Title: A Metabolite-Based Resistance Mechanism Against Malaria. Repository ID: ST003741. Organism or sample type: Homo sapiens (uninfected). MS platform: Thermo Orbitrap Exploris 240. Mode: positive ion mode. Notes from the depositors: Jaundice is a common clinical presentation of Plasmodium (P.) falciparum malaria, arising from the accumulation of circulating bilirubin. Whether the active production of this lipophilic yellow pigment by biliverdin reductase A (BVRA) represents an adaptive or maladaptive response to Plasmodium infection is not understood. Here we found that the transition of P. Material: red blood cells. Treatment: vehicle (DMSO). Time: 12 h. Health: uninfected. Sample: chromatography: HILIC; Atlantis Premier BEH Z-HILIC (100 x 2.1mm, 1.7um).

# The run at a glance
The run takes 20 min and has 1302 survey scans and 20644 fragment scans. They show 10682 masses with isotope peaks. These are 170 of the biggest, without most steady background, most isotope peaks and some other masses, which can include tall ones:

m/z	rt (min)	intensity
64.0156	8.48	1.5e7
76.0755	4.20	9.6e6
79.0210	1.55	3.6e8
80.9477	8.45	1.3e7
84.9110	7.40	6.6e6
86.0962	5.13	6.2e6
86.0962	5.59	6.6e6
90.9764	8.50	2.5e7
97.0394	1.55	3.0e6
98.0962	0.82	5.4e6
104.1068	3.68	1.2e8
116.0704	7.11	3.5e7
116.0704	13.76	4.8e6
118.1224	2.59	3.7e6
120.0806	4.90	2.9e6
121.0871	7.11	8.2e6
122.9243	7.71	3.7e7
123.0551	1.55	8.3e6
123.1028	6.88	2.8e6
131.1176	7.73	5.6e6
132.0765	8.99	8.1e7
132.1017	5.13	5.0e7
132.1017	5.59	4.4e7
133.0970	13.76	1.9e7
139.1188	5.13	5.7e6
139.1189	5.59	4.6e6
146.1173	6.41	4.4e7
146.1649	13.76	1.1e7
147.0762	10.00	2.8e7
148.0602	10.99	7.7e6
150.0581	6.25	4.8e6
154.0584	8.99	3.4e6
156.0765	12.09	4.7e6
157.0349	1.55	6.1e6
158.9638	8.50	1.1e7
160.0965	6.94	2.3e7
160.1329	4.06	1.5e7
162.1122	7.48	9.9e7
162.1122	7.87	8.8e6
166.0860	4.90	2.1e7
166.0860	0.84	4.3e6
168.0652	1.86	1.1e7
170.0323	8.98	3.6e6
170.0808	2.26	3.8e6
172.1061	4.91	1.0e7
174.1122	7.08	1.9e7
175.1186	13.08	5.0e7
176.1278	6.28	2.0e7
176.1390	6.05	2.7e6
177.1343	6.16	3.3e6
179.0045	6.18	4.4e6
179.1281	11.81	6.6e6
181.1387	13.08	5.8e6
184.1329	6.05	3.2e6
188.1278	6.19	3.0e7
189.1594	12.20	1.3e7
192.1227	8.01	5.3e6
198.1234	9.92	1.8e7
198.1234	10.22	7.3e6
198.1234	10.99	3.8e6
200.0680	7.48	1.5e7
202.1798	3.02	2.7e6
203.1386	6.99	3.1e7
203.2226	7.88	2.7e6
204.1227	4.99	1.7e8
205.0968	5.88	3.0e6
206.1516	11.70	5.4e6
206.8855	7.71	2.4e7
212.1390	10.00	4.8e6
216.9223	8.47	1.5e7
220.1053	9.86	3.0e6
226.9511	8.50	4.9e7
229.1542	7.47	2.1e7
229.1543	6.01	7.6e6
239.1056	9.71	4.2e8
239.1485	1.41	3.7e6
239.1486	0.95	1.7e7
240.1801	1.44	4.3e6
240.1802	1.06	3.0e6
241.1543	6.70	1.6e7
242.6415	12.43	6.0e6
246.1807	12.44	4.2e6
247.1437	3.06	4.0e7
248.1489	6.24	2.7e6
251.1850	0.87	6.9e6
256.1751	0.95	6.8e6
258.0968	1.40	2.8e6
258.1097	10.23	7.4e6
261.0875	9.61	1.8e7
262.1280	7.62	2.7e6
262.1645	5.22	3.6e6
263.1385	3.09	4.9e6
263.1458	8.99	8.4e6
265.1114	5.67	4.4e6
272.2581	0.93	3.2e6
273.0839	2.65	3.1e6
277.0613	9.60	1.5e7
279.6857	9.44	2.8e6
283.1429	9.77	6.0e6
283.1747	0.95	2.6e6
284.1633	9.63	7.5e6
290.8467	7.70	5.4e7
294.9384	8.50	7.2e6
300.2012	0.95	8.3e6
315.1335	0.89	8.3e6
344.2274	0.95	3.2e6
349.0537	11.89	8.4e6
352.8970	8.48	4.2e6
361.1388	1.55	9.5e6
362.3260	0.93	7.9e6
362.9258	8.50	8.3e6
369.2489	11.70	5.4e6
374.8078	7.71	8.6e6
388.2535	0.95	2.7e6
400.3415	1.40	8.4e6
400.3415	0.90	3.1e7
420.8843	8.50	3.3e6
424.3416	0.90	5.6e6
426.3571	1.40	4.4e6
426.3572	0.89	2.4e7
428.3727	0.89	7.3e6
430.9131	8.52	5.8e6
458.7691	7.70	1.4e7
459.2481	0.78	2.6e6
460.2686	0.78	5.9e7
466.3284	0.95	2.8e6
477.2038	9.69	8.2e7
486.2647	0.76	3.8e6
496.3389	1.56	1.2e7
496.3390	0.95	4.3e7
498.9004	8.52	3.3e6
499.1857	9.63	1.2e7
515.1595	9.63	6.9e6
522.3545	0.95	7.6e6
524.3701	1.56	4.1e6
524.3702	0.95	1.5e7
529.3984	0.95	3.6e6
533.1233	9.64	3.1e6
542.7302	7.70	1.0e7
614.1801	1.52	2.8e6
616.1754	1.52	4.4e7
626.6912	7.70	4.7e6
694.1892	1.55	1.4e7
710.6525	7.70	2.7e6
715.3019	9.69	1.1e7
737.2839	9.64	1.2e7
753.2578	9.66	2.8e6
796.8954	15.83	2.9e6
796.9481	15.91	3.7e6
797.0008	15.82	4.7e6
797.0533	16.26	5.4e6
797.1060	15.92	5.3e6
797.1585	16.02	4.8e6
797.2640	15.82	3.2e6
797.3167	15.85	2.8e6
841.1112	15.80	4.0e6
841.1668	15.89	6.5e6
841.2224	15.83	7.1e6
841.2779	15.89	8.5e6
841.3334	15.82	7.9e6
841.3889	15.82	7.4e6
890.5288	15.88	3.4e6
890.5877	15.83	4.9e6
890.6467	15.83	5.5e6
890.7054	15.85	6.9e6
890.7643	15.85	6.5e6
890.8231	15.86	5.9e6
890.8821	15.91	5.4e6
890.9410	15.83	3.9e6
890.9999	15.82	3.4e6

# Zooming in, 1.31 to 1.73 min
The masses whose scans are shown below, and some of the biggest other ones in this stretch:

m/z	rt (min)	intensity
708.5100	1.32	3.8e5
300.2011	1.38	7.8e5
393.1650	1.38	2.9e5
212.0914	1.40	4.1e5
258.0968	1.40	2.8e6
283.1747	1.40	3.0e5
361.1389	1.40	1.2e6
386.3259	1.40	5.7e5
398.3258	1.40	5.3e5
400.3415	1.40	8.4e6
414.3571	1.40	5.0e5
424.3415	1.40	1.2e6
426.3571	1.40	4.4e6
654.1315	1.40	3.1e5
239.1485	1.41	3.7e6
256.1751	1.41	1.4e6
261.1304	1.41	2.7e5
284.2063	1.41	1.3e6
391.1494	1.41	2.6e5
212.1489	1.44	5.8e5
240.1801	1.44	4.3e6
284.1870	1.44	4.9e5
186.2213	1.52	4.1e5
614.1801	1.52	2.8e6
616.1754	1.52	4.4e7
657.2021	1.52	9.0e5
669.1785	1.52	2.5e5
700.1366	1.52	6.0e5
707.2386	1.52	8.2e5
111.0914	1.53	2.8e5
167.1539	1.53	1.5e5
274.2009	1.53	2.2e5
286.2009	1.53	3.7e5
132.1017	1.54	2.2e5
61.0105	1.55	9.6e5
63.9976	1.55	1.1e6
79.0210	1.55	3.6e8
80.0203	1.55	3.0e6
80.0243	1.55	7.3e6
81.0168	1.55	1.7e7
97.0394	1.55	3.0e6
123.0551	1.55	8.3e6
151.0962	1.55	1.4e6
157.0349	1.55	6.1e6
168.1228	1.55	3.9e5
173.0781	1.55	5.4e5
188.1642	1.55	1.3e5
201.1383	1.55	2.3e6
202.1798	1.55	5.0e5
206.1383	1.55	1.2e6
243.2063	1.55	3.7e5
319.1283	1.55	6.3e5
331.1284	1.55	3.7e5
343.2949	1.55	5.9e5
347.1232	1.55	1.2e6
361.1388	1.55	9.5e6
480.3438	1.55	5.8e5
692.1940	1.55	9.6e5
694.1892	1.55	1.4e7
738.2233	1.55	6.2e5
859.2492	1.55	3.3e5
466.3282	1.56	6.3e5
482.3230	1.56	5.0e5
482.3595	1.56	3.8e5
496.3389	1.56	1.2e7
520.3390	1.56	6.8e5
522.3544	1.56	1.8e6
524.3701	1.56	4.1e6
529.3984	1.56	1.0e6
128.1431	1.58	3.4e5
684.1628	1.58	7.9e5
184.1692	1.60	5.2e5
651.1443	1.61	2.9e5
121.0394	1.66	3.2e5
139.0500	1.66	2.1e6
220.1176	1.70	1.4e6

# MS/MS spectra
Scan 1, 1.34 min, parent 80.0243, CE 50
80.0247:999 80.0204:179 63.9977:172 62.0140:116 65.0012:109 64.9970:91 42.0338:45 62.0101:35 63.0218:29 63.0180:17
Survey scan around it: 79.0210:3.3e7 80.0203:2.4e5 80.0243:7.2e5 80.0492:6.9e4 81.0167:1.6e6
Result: Ion formula C2H7OS+; adduct and structure open. The selected precursor is its M+1 isotope peak.

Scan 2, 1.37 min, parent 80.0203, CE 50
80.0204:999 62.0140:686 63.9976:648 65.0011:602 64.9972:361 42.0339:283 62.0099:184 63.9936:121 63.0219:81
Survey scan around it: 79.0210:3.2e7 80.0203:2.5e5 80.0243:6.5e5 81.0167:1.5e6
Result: No formula scored well. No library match. The spectrum may be mixed.

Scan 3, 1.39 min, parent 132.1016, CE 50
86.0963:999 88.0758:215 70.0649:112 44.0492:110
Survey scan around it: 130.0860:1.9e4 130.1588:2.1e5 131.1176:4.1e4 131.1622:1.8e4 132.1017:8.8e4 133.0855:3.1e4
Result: C6H14NO2+; most likely C6H13NO2 as [M+H]+. No structure assigned. Class: Carboxylic acids and derivatives.
Chance of each structure for C6H13NO2 [M+H]+:
Leucine, CC(C)CC(N)C(=O)O 34%
something else 66%
Annotated peaks:
m/z 44.0492 C2H6N+ (loss of C4H8O2)
m/z 70.0649 C4H8N+ (loss of C2H6O2)
m/z 86.0963 C5H12N+ (loss of CH2O2)
m/z 88.0758 C4H10NO+ (loss of C2H4O)

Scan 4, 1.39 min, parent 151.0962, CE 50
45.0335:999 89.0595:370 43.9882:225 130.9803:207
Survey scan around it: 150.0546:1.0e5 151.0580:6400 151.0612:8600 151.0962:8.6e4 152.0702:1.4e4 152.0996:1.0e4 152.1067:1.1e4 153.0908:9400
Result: Tentatively Triethylene glycol, OCCOCCOCCO (C6H14O4, [M+H]+). Class: Organooxygen compounds.
Chance of each structure for C6H14O4 [M+H]+:
Triethylene glycol, OCCOCCOCCO 51%
something else 49%
Annotated peaks:
m/z 45.0335 C2H5O+
m/z 89.0595 C4H9O2+ (loss of C2H6O2)

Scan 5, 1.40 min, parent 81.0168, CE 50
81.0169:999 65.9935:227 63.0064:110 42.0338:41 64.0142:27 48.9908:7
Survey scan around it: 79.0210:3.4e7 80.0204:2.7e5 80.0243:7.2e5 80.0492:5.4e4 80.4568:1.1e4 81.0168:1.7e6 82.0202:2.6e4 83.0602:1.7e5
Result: Mass differences fit H2O to 63.0064. Low-mass fragments fit 42.0338 C2H4N+. No formula scored well. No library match.

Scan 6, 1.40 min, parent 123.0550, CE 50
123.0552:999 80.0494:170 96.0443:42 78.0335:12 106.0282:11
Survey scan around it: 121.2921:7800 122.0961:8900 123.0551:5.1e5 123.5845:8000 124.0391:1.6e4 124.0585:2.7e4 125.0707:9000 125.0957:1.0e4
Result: [M+H]+ of C6H6N2O; probably Nicotinamide, NC(=O)c1cccnc1 or a near isomer. Class: Pyridines and derivatives.
Chance of each structure for C6H6N2O [M+H]+:
Nicotinamide, NC(=O)c1cccnc1 45%
something else 55%
Annotated peaks:
m/z 78.0335 C5H4N+ (loss of CH3NO)
m/z 80.0494 C5H6N+ (loss of HNCO)
m/z 96.0443 C5H6NO+ (loss of HCN)
m/z 106.0282 C6H4NO+ (loss of NH3)
m/z 123.0552 C6H7N2O+ precursor

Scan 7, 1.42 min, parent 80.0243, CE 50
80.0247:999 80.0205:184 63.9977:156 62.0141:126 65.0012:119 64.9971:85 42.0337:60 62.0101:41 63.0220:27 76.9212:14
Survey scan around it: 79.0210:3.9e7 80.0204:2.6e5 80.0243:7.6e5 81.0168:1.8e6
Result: Ion formula C2H7OS+; adduct and structure open. The selected precursor is its M+1 isotope peak.

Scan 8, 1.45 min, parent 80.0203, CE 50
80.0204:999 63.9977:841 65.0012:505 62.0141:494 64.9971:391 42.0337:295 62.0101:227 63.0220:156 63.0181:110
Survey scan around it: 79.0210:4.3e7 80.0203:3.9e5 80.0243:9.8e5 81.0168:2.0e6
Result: No formula scored well. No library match. The spectrum may be mixed.

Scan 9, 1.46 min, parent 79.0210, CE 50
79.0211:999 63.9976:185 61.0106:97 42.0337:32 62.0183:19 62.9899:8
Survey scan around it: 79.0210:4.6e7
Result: Likely Dimethyl sulfoxide, C[S+](C)[O-] (C2H6OS, [M+H]+).
Chance of each structure for C2H6OS [M+H]+:
Dimethyl sulfoxide, C[S+](C)[O-] 89%
something else 11%
Annotated peaks:
m/z 61.0106 C2H5S+ (loss of H2O)
m/z 62.9899 CH3OS+ (loss of CH4)
m/z 79.0211 C2H7OS+ precursor

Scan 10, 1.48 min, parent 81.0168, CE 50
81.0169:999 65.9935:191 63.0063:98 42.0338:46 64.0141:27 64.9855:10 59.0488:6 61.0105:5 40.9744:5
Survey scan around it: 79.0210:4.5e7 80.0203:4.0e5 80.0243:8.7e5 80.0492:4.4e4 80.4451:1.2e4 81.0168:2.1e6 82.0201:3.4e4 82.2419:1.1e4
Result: Mass differences fit H2O to 63.0063. Low-mass fragments fit 42.0338 C2H4N+. No formula scored well. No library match.

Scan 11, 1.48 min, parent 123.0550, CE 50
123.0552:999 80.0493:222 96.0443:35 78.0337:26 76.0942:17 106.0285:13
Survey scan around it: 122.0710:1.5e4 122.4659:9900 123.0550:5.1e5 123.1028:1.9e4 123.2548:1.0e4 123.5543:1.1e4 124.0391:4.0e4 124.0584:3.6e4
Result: [M+H]+ of C6H6N2O; probably Nicotinamide, NC(=O)c1cccnc1 or a near isomer. Class: Pyridines and derivatives.
Chance of each structure for C6H6N2O [M+H]+:
Nicotinamide, NC(=O)c1cccnc1 45%
something else 55%
Annotated peaks:
m/z 78.0337 C5H4N+ (loss of CH3NO)
m/z 80.0493 C5H6N+ (loss of HNCO)
m/z 96.0443 C5H6NO+ (loss of HCN)
m/z 106.0285 C6H4NO+ (loss of NH3)
m/z 123.0552 C6H7N2O+ precursor

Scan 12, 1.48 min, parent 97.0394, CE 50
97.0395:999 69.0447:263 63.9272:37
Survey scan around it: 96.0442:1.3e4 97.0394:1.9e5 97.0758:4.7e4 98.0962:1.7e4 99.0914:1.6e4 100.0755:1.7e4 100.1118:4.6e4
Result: C4H5N2O+; most likely C4H4N2O as [M+H]+. No structure assigned. This scan alone may not settle the call.
Chance of each structure for C4H4N2O [M+H]+:
1H-imidazole-5-carbaldehyde, O=Cc1cnc[nH]1 11%
something else 89%
Annotated peaks:
m/z 69.0447 C3H5N2+ (loss of CO)
m/z 97.0395 C4H5N2O+ precursor

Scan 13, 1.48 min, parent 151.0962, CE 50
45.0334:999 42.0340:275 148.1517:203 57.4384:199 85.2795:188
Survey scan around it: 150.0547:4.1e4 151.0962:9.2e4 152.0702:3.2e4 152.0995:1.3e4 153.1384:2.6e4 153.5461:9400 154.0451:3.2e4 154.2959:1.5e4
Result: C6H15O4+; most likely C6H14O4 as [M+H]+. No structure assigned.
Chance of each structure for C6H14O4 [M+H]+:
Triethylene glycol, OCCOCCOCCO 35%
2,4-dimethoxybutane-1,3-diol, COCC(O)C(CO)OC 4%
something else 61%
Annotated peaks:
m/z 45.0334 C2H5O+

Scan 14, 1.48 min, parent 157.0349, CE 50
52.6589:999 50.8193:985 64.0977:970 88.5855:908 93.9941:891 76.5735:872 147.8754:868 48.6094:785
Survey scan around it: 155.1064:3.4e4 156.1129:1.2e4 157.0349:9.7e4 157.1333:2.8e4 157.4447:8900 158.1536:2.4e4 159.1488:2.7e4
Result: Ion formula C4H13O2S2+; adduct and structure open. This scan alone may not settle the call. Some main peaks are unassigned, so the spectrum may be mixed.

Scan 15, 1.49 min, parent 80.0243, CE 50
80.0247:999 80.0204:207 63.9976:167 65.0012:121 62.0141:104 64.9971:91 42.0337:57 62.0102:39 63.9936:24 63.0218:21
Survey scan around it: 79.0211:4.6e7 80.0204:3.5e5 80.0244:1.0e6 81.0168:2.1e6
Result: Ion formula C2H7OS+; adduct and structure open. The selected precursor is its M+1 isotope peak.

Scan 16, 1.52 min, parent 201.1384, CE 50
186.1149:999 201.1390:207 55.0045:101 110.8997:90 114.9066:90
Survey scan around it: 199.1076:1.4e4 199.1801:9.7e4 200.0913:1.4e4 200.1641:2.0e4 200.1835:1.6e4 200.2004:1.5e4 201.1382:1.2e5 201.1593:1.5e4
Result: C13H17N2+; most likely C13H16N2 as [M+H]+. No structure assigned.
Annotated peaks:
m/z 186.1149 C12H14N2+•
m/z 201.1390 C13H17N2+ precursor

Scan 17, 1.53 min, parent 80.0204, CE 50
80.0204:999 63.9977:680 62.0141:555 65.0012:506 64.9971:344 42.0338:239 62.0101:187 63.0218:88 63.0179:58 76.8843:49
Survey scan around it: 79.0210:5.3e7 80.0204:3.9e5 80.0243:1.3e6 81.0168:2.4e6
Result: No formula scored well. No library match. The spectrum may be mixed.

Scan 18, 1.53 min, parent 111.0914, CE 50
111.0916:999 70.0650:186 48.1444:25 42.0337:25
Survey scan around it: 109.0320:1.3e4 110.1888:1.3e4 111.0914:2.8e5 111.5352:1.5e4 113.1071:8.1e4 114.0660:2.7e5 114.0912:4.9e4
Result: Ion formula C6H11N2+; adduct and structure open. This scan alone may not settle the call.
Annotated peaks:
m/z 42.0337 C2H4N+ (loss of C4H7N)
m/z 70.0650 C4H8N+ (loss of C2H3N)
m/z 111.0916 C6H11N2+ precursor

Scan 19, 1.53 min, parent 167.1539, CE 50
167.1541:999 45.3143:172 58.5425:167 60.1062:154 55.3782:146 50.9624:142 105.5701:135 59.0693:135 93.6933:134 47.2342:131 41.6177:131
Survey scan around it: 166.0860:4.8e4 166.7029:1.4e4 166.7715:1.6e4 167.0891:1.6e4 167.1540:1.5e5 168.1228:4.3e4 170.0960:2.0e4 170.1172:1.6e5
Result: Ion formula probably C10H19N2+. This scan alone may not settle the call. Some main peaks are unassigned, so the spectrum may be mixed.

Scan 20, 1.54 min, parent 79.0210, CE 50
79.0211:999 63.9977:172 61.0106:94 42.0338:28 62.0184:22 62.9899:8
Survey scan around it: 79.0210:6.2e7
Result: Likely Dimethyl sulfoxide, C[S+](C)[O-] (C2H6OS, [M+H]+).
Chance of each structure for C2H6OS [M+H]+:
Dimethyl sulfoxide, C[S+](C)[O-] 89%
something else 11%
Annotated peaks:
m/z 61.0106 C2H5S+ (loss of H2O)
m/z 62.9899 CH3OS+ (loss of CH4)
m/z 79.0211 C2H7OS+ precursor

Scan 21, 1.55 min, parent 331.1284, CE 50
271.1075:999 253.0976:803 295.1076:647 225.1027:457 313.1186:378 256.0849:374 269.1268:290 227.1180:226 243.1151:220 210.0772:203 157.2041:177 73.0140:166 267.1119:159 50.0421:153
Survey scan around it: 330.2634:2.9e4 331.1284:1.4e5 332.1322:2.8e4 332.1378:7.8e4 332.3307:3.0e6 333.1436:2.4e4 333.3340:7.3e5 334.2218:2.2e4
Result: C17H19N2O5+; most likely C17H18N2O5 as [M+H]+. No structure assigned.
Annotated peaks:
m/z 225.1027 C14H13N2O+
m/z 227.1180 C14H15N2O+
m/z 253.0976 C15H13N2O2+ (loss of C2H6O3)
m/z 256.0849 C14H12N2O3+•
m/z 267.1119 C16H15N2O2+ (loss of CH2O2 + H2O)
m/z 271.1075 C15H15N2O3+ (loss of C2H4O2)
m/z 295.1076 C17H15N2O3+ (loss of 2 H2O)
m/z 313.1186 C17H17N2O4+ (loss of H2O)

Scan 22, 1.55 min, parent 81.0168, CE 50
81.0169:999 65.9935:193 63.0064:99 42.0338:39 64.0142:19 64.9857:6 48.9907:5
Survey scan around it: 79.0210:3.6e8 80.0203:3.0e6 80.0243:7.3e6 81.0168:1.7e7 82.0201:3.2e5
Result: Mass differences fit H2O to 63.0064. Low-mass fragments fit 42.0338 C2H4N+. No formula scored well. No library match.

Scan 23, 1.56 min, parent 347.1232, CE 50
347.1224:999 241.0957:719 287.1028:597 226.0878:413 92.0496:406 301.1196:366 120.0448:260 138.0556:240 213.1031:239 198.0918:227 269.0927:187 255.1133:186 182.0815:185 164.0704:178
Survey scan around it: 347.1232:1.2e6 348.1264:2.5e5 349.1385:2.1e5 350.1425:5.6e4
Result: C17H19N2O6+; most likely C17H18N2O6 as [M+H]+. No structure assigned.
Annotated peaks:
m/z 92.0496 C6H6N+
m/z 120.0448 C7H6NO+
m/z 138.0556 C7H8NO2+
m/z 164.0704 C9H10NO2+
m/z 182.0815 C9H12NO3+
m/z 198.0918 C13H12NO+
m/z 255.1133 C15H15N2O2+ (loss of C2H4O4)
m/z 269.0927 C15H13N2O3+ (loss of C2H6O3)
m/z 287.1028 C15H15N2O4+ (loss of C2H4O2)
m/z 347.1224 C17H19N2O6+ precursor

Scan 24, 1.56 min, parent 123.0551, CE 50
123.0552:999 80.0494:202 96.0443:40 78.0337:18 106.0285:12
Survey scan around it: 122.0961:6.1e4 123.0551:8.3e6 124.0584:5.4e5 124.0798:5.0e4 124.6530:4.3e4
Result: [M+H]+ of C6H6N2O; probably Nicotinamide, NC(=O)c1cccnc1 or a near isomer. Class: Pyridines and derivatives.
Chance of each structure for C6H6N2O [M+H]+:
Nicotinamide, NC(=O)c1cccnc1 45%
something else 55%
Annotated peaks:
m/z 78.0337 C5H4N+ (loss of CH3NO)
m/z 80.0494 C5H6N+ (loss of HNCO)
m/z 96.0443 C5H6NO+ (loss of HCN)
m/z 106.0285 C6H4NO+ (loss of NH3)
m/z 123.0552 C6H7N2O+ precursor

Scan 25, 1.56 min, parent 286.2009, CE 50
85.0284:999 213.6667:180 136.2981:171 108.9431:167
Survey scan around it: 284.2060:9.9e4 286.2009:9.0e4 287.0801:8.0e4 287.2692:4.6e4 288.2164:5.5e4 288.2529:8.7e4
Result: Ion formula probably C15H28NO4+. Class: Fatty Acyls. This scan alone may not settle the call.
Annotated peaks:
m/z 85.0284 C4H5O2+

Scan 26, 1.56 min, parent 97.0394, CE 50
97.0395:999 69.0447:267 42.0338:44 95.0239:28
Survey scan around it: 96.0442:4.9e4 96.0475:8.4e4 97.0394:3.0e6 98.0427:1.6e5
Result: C4H5N2O+; most likely C4H4N2O as [M+H]+. No structure assigned.
Chance of each structure for C4H4N2O [M+H]+:
1H-imidazole-5-carbaldehyde, O=Cc1cnc[nH]1 49%
something else 51%
Annotated peaks:
m/z 42.0338 C2H4N+ (loss of C2HNO)
m/z 69.0447 C3H5N2+ (loss of CO)
m/z 97.0395 C4H5N2O+ precursor

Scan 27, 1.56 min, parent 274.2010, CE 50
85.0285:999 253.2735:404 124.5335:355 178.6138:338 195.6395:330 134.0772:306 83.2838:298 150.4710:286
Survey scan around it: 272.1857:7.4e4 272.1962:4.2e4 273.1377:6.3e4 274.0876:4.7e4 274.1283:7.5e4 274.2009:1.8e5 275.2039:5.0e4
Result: Ion formula probably C14H28NO4+. Some main peaks are unassigned, so the spectrum may be mixed.

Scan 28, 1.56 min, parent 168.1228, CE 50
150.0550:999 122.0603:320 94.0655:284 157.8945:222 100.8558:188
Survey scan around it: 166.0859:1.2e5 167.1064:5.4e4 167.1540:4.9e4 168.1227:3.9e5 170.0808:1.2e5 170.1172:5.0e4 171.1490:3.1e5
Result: Ion formula probably C6H18NO4+. This scan alone may not settle the call. Some main peaks are unassigned, so the spectrum may be mixed.

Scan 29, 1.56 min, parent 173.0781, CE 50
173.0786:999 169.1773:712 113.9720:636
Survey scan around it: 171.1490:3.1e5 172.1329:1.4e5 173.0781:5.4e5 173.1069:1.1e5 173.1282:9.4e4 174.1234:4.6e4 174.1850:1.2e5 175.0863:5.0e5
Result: Elutes with scan 4, and together they fit one molecule, C6H14O4, as [M+H]+ there and [M+Na]+ here. So this ion is probably C6H14NaO4+.

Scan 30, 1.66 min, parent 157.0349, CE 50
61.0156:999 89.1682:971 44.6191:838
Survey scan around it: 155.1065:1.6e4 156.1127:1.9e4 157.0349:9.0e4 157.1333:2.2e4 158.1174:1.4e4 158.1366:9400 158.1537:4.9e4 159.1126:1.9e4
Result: Ion formula C4H13O2S2+; adduct and structure open. This scan alone may not settle the call. Some main peaks are unassigned, so the spectrum may be mixed.

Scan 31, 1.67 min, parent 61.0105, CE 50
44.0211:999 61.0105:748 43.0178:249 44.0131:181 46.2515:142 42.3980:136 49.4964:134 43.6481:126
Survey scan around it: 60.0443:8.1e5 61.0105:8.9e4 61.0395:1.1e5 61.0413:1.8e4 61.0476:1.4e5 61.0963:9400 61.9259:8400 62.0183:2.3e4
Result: This mass peaks at the same time as that of scan 9, which has this ion among its fragments, so it may be a piece formed before the scan. From this scan alone: Ion formula probably C2H5S+. Another ion of the same compound would help confirm this. The spectrum may be mixed.

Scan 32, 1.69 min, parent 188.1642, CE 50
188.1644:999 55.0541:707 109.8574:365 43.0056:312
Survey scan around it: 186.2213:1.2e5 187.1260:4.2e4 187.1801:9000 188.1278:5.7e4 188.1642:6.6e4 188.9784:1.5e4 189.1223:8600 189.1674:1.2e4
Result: Ion formula C10H22NO2+; adduct and structure open.
Annotated peaks:
m/z 55.0541 C4H7+
m/z 188.1644 C10H22NO2+ precursor

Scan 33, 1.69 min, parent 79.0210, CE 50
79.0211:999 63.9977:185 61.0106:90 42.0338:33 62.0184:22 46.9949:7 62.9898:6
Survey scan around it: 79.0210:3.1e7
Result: Likely Dimethyl sulfoxide, C[S+](C)[O-] (C2H6OS, [M+H]+).
Chance of each structure for C2H6OS [M+H]+:
Dimethyl sulfoxide, C[S+](C)[O-] 77%
something else 23%
Annotated peaks:
m/z 61.0106 C2H5S+ (loss of H2O)
m/z 79.0211 C2H7OS+ precursor

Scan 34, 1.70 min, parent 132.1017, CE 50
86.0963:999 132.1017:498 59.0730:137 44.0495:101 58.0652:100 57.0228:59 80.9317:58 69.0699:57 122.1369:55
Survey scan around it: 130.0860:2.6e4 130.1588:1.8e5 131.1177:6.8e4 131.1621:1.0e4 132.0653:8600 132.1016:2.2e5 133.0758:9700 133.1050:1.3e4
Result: [M+H]+ of C6H13NO2; probably Leucine, CC(C)CC(N)C(=O)O or a near isomer. Class: Carboxylic acids and derivatives.
Annotated peaks:
m/z 44.0495 C2H6N+ (loss of C4H8O2)
m/z 58.0652 C3H8N+ (loss of C3H6O2)
m/z 69.0699 C5H9+ (loss of CH5NO2)
m/z 86.0963 C5H12N+ (loss of CH2O2)
m/z 132.1017 C6H14NO2+ precursor

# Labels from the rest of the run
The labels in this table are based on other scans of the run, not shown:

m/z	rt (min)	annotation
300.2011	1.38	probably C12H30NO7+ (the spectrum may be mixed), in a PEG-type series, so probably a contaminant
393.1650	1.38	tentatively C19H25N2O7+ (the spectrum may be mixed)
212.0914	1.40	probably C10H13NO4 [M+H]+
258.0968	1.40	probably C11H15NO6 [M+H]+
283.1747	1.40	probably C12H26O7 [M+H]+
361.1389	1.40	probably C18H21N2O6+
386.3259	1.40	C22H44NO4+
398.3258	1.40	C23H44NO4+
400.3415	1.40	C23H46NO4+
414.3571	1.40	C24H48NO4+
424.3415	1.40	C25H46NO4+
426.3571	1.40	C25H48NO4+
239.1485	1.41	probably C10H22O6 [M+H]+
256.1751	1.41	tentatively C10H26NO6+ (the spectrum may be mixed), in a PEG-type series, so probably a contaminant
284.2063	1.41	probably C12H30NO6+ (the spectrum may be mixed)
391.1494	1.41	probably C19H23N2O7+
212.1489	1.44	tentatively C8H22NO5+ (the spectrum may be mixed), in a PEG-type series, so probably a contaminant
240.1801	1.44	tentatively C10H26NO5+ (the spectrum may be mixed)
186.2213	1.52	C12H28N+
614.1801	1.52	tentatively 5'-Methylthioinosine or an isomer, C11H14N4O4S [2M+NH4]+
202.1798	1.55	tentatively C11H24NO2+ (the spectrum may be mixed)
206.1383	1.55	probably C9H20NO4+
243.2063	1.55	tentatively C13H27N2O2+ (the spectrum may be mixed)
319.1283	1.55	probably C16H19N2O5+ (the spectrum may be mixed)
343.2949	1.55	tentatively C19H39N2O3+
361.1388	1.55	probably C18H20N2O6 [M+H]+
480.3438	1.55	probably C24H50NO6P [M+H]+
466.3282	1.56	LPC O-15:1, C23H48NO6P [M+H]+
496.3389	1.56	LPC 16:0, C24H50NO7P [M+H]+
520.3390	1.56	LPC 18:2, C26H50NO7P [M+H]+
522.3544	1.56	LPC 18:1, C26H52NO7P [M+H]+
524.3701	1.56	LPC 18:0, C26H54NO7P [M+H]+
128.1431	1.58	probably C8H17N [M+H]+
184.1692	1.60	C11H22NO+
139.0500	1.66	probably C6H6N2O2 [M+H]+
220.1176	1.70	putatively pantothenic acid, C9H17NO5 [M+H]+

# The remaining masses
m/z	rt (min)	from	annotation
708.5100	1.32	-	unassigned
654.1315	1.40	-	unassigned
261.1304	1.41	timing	probably [M+Na]+ of the molecule that gives 239.1485 (C10H22O6)
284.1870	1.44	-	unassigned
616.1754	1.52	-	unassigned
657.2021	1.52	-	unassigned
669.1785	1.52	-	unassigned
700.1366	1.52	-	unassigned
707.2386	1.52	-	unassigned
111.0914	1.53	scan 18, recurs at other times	probably C6H11N2+ (perhaps background, or a peak's tail)
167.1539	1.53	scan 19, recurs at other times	tentatively C10H19N2+ (the spectrum may be mixed) (perhaps background, or a peak's tail)
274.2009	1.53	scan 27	tentatively C14H28NO4+ (the spectrum may be mixed)
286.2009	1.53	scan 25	tentatively C15H28NO4+
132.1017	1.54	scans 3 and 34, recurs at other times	likely Leucine or an isomer, C6H13NO2 [M+H]+ (perhaps background, or a peak's tail)
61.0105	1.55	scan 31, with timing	C2H5S+, probably an in-source fragment of the molecule that gives 79.0210 (likely Dimethyl sulfoxide), usually a lab contaminant
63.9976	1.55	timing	probably an in-source fragment of the molecule that gives 79.0210 (likely Dimethyl sulfoxide), usually a lab contaminant
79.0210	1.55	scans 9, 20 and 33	likely Dimethyl sulfoxide, C2H6OS [M+H]+, usually a lab contaminant
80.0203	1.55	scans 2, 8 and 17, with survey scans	probably an isotope peak of 79.0210
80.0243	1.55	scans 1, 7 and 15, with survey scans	probably an isotope peak of 79.0210
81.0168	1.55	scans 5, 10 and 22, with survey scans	probably an isotope peak of 79.0210
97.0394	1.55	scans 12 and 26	probably C4H4N2O [M+H]+
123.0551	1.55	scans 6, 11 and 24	likely Nicotinamide or an isomer, C6H6N2O [M+H]+
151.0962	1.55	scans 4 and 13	tentatively Triethylene glycol, C6H14O4 [M+H]+, usually a lab contaminant
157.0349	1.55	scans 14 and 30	probably C4H13O2S2+ (the spectrum may be mixed)
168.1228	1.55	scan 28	tentatively C6H18NO4+ (the spectrum may be mixed), in a PEG-type series, so probably a contaminant
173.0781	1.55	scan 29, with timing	probably [M+Na]+ of the molecule that gives 151.0962 (tentatively Triethylene glycol), usually a lab contaminant
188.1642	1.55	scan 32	C10H22NO2+
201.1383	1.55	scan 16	probably C13H16N2 [M+H]+
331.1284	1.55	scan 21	probably C17H18N2O5 [M+H]+
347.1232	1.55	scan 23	probably C17H18N2O6 [M+H]+
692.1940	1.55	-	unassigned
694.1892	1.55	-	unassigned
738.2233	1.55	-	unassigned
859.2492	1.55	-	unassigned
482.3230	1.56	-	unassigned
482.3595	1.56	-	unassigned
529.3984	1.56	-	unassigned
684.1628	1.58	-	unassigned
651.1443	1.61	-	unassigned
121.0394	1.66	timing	probably [M+H-H2O]+ of the molecule that gives 139.0500 (C6H6N2O2)

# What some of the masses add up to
- At 1.41 min, 2 masses probably come from one molecule, C10H22O6: 239.1485 [M+H]+ and 261.1304 [M+Na]+.
- At 1.55 min, 3 masses probably come from one molecule, likely Dimethyl sulfoxide (C2H6OS), usually a lab contaminant: 79.0210 [M+H]+, 61.0105 fragment and 63.9976 fragment.
- At 1.55 min, 2 masses probably come from one molecule, tentatively Triethylene glycol (C6H14O4), usually a lab contaminant: 151.0962 [M+H]+ and 173.0781 [M+Na]+.
- At 1.66 min, 2 masses probably come from one molecule, C6H6N2O2: 139.0500 [M+H]+ and 121.0394 [M+H-H2O]+.